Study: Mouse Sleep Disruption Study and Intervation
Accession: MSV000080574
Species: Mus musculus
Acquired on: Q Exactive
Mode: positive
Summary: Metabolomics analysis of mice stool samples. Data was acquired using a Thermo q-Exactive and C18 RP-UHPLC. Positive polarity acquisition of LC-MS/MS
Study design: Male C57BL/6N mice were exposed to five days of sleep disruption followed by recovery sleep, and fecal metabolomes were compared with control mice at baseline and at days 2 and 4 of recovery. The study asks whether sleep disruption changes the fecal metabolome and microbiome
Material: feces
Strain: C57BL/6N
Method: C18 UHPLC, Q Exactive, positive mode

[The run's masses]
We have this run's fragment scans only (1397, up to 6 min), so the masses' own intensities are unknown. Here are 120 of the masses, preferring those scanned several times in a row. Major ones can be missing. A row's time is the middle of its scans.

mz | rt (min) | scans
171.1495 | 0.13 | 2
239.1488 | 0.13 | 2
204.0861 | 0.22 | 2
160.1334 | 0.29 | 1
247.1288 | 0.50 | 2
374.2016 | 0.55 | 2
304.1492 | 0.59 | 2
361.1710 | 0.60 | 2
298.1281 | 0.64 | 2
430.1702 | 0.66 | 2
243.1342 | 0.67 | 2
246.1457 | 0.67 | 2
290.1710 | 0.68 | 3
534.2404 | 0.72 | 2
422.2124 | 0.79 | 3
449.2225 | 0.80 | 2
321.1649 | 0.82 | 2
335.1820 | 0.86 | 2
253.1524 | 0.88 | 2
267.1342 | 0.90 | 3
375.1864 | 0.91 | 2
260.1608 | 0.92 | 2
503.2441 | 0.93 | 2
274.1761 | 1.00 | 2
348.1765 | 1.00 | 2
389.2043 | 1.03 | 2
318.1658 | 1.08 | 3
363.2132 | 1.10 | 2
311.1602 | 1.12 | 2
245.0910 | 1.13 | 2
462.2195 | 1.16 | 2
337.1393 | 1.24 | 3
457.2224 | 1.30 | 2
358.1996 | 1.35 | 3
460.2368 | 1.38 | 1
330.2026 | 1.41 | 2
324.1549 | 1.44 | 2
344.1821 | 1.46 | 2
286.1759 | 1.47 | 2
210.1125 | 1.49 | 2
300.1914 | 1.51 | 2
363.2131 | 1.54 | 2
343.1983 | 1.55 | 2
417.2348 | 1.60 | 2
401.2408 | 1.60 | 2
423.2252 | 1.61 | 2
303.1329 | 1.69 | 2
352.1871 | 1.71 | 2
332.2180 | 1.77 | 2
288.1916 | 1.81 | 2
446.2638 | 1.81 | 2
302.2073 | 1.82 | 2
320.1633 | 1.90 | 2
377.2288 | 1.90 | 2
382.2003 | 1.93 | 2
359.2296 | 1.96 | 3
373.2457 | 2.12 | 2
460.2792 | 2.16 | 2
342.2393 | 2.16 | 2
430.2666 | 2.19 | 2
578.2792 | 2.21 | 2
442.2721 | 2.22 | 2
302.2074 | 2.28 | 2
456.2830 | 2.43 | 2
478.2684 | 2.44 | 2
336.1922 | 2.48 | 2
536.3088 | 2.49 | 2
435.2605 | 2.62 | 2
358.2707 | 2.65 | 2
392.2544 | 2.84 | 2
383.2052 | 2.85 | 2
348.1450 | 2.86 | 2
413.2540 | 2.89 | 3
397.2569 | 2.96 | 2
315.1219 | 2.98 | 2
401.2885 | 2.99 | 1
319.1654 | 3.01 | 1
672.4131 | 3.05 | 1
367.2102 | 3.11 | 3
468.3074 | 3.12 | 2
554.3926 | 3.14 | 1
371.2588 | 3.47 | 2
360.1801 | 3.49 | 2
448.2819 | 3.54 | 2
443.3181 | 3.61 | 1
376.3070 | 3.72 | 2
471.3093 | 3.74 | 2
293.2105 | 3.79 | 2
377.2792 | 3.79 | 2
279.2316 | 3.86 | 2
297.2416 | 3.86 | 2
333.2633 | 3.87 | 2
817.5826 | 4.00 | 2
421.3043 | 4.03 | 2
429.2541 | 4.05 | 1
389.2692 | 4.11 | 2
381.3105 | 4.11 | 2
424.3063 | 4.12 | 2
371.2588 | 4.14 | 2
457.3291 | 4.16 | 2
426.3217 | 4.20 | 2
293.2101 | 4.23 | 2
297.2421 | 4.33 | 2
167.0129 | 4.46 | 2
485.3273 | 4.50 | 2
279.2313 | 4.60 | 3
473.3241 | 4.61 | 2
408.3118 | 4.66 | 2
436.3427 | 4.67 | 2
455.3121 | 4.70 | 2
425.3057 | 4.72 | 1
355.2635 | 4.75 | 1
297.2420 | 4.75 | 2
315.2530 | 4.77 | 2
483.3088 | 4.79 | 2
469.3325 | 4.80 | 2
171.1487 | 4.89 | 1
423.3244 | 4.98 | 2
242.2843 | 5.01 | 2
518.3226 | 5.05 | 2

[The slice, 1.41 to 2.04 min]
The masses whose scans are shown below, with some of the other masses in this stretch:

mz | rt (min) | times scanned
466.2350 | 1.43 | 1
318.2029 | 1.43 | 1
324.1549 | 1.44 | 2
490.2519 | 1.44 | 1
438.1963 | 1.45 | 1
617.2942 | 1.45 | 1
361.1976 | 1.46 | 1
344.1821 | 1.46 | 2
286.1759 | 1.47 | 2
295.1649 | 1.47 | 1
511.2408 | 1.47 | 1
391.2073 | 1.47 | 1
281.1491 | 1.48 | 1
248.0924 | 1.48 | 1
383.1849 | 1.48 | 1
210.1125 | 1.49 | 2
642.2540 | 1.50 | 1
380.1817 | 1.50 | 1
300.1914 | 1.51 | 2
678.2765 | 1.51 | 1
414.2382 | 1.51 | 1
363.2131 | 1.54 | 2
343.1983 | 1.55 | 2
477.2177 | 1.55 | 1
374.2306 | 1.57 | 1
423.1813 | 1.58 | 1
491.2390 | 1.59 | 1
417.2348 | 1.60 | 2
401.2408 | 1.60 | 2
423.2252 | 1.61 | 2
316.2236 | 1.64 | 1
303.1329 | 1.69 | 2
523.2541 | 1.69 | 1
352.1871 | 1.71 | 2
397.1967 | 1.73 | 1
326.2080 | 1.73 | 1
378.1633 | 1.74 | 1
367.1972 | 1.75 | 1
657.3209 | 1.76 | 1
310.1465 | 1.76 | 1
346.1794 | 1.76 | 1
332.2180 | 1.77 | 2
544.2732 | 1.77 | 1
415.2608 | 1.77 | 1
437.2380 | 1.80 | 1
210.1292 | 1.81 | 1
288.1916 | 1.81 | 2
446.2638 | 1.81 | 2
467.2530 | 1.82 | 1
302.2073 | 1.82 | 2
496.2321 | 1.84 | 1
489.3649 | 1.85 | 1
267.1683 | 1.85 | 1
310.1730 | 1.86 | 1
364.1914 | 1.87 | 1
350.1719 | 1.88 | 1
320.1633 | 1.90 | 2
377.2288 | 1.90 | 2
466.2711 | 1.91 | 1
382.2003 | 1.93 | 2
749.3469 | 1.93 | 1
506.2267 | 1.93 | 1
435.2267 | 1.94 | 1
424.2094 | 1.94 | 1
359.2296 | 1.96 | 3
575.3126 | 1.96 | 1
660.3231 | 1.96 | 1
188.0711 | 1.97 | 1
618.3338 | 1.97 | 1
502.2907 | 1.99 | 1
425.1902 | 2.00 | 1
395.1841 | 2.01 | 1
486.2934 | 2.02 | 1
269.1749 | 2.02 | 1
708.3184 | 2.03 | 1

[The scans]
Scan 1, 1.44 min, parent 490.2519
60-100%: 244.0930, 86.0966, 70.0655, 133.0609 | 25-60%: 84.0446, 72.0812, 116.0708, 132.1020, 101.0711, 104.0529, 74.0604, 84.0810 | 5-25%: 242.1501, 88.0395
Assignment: Small ions: 116.0708 C5H10NO2+, 86.0966 C5H12N+, 84.0446 C4H6NO+, 72.0812 C4H10N+, 70.0655 C4H8N+. No formula scored well. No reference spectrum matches.

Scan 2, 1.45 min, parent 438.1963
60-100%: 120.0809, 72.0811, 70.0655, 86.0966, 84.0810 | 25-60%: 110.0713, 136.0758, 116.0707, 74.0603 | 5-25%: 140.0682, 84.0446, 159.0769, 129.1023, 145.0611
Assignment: Tentative composition C18H32NO11+. This ion alone may not settle the call.

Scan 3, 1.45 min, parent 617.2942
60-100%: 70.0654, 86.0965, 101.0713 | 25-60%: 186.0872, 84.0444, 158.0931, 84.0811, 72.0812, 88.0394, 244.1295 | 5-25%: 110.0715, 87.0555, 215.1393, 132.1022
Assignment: Small ions: 101.0713 C4H9N2O+, 86.0965 C5H12N+, 84.0811 C5H10N+, 84.0444 C4H6NO+, 70.0654 C4H8N+. No formula scored well. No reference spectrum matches.

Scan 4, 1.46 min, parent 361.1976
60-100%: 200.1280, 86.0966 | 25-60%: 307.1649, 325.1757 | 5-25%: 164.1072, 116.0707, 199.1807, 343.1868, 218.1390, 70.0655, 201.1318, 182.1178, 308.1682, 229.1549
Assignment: Precursor loses H2O to 343.1868, 2 H2O to 325.1757, 3 H2O to 307.1649. Likely formula C16H28N2O7 ([M+H]+, ion C16H29N2O7+).

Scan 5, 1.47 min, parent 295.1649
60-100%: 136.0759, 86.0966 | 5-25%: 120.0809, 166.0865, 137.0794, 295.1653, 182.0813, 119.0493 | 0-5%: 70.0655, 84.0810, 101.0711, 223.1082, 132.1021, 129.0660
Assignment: Likely Ile-Tyr, CCC(C)C(N)C(=O)NC(Cc1ccc(O)cc1)C(=O)O or a close isomer (C15H22N2O4, [M+H]+).

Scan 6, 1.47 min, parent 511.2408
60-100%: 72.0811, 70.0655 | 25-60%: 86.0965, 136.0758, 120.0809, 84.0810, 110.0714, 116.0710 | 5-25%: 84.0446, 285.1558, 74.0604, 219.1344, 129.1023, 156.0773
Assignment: Tentative composition C23H35N4O9+.

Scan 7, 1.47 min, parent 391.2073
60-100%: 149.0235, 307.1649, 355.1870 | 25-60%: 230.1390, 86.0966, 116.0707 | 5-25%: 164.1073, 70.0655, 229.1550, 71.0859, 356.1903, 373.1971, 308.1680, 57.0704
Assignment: Precursor loses H2O to 373.1971, 2 H2O to 355.1870, C6H10O5 to 229.1550. Likely formula C17H30N2O8 ([M+H]+, ion C17H31N2O8+). A better scan would help confirm this.
Structure candidates for C17H30N2O8 [M+H]+, most likely first: CC(C)CC(NCC(=O)C(O)C(O)C(O)CO)C(=O)N1CCCC1C(=O)O (in silico): 0.13; none of these: 0.87

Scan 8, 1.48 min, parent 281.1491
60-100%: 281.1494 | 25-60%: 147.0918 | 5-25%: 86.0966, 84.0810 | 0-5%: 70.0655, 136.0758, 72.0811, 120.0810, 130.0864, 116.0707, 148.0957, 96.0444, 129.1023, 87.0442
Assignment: Tentative composition C14H21N2O4+.

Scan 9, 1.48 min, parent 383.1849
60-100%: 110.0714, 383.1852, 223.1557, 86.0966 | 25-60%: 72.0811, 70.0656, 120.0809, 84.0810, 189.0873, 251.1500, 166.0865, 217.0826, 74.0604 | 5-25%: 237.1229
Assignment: Small ions: 110.0714 C5H8N3+, 86.0966 C5H12N+, 84.0810 C5H10N+, 72.0811 C4H10N+, 70.0656 C4H8N+. No formula scored well. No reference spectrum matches.

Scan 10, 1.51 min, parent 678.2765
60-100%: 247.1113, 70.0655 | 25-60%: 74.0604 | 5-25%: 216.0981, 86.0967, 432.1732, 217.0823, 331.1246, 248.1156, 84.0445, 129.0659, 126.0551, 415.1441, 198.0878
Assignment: Likely formula C26H43N7O12S ([M+H]+, ion C26H44N7O12S+).

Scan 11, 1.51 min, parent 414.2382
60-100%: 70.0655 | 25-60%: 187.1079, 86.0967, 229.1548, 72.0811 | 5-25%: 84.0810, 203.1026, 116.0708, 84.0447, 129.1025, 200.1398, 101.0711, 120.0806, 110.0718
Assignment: Small ions: 116.0708 C5H10NO2+, 86.0967 C5H12N+, 84.0810 C5H10N+, 72.0811 C4H10N+, 70.0655 C4H8N+. Tentative formulas, best first: C23H32N3O4+, score 0.44. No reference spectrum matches.

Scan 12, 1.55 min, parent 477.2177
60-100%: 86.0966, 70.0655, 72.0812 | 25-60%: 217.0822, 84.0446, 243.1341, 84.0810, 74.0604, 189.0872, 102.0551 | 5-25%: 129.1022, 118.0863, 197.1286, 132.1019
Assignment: Likely formula C19H32N4O10 ([M+H]+, ion C19H33N4O10+).

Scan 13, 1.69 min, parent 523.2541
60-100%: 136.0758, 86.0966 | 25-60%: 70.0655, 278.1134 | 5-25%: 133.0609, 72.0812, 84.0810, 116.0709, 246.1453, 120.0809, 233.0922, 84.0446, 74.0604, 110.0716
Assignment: Small ions: 136.0758 C8H10NO+, 86.0966 C5H12N+, 84.0810 C5H10N+, 72.0812 C4H10N+, 70.0655 C4H8N+. No formula scored well. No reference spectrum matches.

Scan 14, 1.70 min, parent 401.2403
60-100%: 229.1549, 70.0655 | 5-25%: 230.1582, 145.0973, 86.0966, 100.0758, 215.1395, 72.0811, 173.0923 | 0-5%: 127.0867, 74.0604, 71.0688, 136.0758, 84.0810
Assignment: Likely formula C18H32N4O6 ([M+H]+, ion C18H33N4O6+).

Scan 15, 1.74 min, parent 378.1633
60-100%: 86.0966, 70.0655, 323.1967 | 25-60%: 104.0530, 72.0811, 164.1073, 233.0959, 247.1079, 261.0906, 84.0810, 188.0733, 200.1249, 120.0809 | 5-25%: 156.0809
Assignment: Small ions: 164.1073 C10H14NO+, 86.0966 C5H12N+, 84.0810 C5H10N+, 72.0811 C4H10N+, 70.0655 C4H8N+. No formula scored well. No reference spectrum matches.

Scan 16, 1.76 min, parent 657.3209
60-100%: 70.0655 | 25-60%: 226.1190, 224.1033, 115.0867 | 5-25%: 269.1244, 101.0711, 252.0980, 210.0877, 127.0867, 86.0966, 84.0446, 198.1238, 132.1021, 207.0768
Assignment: Likely formula C27H44N8O11 ([M+H]+, ion C27H45N8O11+).

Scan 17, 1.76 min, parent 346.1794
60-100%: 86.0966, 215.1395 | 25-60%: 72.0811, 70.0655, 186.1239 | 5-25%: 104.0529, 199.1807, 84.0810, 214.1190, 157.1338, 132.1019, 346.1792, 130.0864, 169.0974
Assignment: Likely formula C15H27N3O4S ([M+H]+, ion C15H28N3O4S+).
Structure candidates for C15H27N3O4S [M+H]+, most likely first: Met-Pro-Val, CSCCC(N)C(=O)N1CCCC1C(=O)NC(C(=O)O)C(C)C: 0.32; none of these: 0.68

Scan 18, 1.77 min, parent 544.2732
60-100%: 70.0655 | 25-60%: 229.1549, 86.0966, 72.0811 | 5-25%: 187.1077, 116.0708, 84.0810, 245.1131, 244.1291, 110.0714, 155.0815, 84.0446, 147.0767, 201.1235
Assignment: Small ions: 116.0708 C5H10NO2+, 86.0966 C5H12N+, 84.0810 C5H10N+, 72.0811 C4H10N+, 70.0655 C4H8N+. No formula scored well. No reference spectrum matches.

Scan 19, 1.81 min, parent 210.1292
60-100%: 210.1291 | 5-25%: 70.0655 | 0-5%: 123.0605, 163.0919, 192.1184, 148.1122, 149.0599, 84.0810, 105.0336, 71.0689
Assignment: Likely formula C12H16FNO ([M+H]+, ion C12H17FNO+).
Structure candidates for C12H16FNO [M+H]+, most likely first: [(3S,4R)-4-(4-fluorophenyl)piperidin-3-yl]methanol, OCC1CNCCC1c1ccc(F)cc1: 0.18; none of these: 0.82

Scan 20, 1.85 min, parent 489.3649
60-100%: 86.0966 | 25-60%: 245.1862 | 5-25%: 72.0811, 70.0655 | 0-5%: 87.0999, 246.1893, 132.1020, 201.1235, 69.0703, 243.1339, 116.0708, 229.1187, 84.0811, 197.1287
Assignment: Ion formula C24H49N4O6+; adduct and structure open. Likely class: Carboxylic acids and derivatives.
Structure candidates for C12H24N2O3 [2M+H]+, most likely first: H-Leu-Ile-OH, CCC(C)C(NC(=O)C(N)CC(C)C)C(=O)O: 0.27; Leucylleucine, CC(C)CC(N)C(=O)NC(CC(C)C)C(=O)O: 0.13; Isoleucylisoleucine, CCC(C)C(N)C(=O)NC(C(=O)O)C(C)CC: 0.11; H-Ile-Leu-OH, CCC(C)C(N)C(=O)NC(CC(C)C)C(=O)O: 0.09; none of these: 0.40

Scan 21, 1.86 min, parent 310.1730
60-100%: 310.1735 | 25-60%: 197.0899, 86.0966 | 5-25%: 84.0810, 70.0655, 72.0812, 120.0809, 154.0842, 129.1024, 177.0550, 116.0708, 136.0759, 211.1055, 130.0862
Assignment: Likely formula C13H25N3O4 ([M+Na]+, ion C13H25N3NaO4+).

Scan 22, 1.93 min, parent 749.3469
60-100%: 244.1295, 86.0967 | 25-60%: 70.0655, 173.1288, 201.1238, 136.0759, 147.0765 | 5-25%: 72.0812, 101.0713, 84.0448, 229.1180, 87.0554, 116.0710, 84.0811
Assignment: Level 4: C32H52N4O16 | [M+H]+.

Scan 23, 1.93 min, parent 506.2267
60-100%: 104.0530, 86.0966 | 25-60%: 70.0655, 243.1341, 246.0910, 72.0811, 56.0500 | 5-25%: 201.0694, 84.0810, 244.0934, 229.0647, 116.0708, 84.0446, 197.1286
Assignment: Likely formula C20H35N5O8S ([M+H]+, ion C20H36N5O8S+).
Structure candidates for C20H35N5O8S [M+H]+, most likely first: CCC(C)C(NC(=O)C(CCC(=O)O)NC(=O)C(CC(N)=O)NC(=O)C(N)CCSC)C(=O)O (in silico): 0.09; CSCCC(N)C(=O)NC(CC(N)=O)C(=O)NC(CCC(=O)O)C(=O)NC(CC(C)C)C(=O)O (in silico): 0.06; none of these: 0.85

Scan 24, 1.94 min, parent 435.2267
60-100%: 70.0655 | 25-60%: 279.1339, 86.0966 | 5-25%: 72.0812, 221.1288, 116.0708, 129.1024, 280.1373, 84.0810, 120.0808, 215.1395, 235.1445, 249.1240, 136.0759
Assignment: Likely formula C21H30N4O6 ([M+H]+, ion C21H31N4O6+).

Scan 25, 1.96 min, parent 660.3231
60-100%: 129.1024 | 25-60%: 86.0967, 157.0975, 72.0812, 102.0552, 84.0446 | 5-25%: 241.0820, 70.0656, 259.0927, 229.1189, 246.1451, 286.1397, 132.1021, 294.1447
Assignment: Likely formula C27H45N7O12 ([M+H]+, ion C27H46N7O12+).

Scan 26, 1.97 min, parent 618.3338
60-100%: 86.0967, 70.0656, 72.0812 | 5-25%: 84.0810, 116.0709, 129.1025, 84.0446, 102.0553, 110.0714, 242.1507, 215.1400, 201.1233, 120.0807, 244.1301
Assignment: Small ions: 116.0709 C5H10NO2+, 86.0967 C5H12N+, 84.0810 C5H10N+, 72.0812 C4H10N+, 70.0656 C4H8N+. No formula scored well. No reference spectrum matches.

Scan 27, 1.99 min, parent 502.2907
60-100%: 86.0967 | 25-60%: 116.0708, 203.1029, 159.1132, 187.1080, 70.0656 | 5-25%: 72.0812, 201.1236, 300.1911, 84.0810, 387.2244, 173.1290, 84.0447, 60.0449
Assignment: Likely formula C22H39N5O8 ([M+H]+, ion C22H40N5O8+).

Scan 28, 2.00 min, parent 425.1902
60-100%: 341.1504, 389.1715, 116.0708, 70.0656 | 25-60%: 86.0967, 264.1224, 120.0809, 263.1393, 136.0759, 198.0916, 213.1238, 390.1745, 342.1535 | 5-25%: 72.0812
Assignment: Likely formula C20H28N2O8 ([M+H]+, ion C20H29N2O8+). Likely class: Carboxylic acids and derivatives.
Structure candidates for C20H28N2O8 [M+H]+, most likely first: O=C(CNC(Cc1ccccc1)C(=O)N1CCCC1C(=O)O)C(O)C(O)C(O)CO (in silico): 0.13; O=C(O)C1CCCN1C(=O)C(Cc1ccccc1)NCC1(O)OC(CO)C(O)C1O (in silico): 0.04; none of these: 0.83

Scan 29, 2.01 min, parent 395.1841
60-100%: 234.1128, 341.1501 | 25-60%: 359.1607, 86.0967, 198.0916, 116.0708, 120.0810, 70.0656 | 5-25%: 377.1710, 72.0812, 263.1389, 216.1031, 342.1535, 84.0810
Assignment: Likely formula C19H26N2O7 ([M+H]+, ion C19H27N2O7+). Likely class: Carboxylic acids and derivatives.

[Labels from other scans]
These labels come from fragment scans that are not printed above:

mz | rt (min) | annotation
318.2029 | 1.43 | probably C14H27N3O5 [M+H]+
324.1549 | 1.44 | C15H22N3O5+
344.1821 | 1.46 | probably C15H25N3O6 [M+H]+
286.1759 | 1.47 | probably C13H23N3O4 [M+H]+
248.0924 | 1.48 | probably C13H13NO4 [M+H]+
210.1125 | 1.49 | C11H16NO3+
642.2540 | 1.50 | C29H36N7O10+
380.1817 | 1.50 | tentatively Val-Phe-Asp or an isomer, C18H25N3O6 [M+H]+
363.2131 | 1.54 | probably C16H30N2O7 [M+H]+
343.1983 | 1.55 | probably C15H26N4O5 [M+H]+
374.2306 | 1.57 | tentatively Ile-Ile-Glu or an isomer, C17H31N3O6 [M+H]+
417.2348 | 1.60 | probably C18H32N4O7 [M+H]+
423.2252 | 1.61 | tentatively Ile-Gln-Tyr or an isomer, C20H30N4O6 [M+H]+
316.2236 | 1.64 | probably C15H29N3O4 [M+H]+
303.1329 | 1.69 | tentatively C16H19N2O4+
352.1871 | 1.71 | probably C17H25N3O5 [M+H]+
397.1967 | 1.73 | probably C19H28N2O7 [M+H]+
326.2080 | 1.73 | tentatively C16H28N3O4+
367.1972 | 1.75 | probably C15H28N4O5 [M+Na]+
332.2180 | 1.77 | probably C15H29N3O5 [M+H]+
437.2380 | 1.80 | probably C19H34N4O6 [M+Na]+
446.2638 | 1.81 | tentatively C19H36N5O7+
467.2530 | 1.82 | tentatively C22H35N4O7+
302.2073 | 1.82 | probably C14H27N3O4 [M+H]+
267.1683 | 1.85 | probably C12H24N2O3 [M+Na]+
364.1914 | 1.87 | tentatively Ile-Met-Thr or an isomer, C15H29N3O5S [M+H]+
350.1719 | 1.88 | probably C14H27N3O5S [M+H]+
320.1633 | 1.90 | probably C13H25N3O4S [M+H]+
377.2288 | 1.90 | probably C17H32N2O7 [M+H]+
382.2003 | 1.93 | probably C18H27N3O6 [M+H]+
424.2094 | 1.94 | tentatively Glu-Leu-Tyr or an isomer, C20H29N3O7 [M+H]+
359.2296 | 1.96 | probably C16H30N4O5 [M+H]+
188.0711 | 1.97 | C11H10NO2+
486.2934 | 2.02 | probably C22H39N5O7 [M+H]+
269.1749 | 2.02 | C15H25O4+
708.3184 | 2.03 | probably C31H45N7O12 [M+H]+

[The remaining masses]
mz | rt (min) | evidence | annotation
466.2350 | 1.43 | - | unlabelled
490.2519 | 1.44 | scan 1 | unlabelled
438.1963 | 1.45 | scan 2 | tentatively C18H32NO11+
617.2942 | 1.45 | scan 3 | unlabelled
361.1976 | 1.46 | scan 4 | probably C16H28N2O7 [M+H]+
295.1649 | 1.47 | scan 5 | likely Ile-Tyr or an isomer, C15H22N2O4 [M+H]+
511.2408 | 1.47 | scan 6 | tentatively C23H35N4O9+
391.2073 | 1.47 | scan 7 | probably C17H30N2O8 [M+H]+
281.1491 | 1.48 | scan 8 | tentatively C14H21N2O4+
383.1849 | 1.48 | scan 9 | unlabelled
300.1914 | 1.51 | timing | probably [M+H-H2O]+ of the molecule that gives 318.2029 (C14H27N3O5)
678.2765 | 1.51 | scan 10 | probably C26H43N7O12S [M+H]+
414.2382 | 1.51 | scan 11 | unlabelled
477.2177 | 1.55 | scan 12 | probably C19H32N4O10 [M+H]+
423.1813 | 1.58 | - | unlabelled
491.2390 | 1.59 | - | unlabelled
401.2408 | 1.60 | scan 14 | probably C18H32N4O6 [M+H]+
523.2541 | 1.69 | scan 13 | unlabelled
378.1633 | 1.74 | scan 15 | unlabelled
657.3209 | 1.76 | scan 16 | probably C27H44N8O11 [M+H]+
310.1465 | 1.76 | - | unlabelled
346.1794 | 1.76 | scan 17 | probably C15H27N3O4S [M+H]+
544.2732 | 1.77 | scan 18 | unlabelled
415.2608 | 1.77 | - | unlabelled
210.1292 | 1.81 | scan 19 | probably C12H16FNO [M+H]+
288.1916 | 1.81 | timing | probably [M+H]+ of the molecule that gives 310.1730 (C13H25N3O4)
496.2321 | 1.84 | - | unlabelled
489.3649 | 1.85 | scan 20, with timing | probably [2M+H]+ of the molecule that gives 267.1683 (C12H24N2O3)
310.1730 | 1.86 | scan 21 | probably C13H25N3O4 [M+Na]+
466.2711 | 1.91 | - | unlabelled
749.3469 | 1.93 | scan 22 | probably C32H52N4O16 [M+H]+
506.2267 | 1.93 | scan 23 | probably C20H35N5O8S [M+H]+
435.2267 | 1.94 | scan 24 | probably C21H30N4O6 [M+H]+
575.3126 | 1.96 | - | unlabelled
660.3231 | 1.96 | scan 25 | probably C27H45N7O12 [M+H]+
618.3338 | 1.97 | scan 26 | unlabelled
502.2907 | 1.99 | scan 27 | probably C22H39N5O8 [M+H]+
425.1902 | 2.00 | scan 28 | probably C20H28N2O8 [M+H]+
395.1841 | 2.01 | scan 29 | probably C19H26N2O7 [M+H]+

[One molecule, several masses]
- At 1.43 min, 2 masses probably come from one molecule, C14H27N3O5: 318.2029 [M+H]+ and 300.1914 [M+H-H2O]+.
- At 1.85 min, 2 masses probably come from one molecule, C12H24N2O3: 267.1683 [M+Na]+ and 489.3649 [2M+H]+.
- At 1.86 min, 2 masses probably come from one molecule, C13H25N3O4: 310.1730 [M+Na]+ and 288.1916 [M+H]+.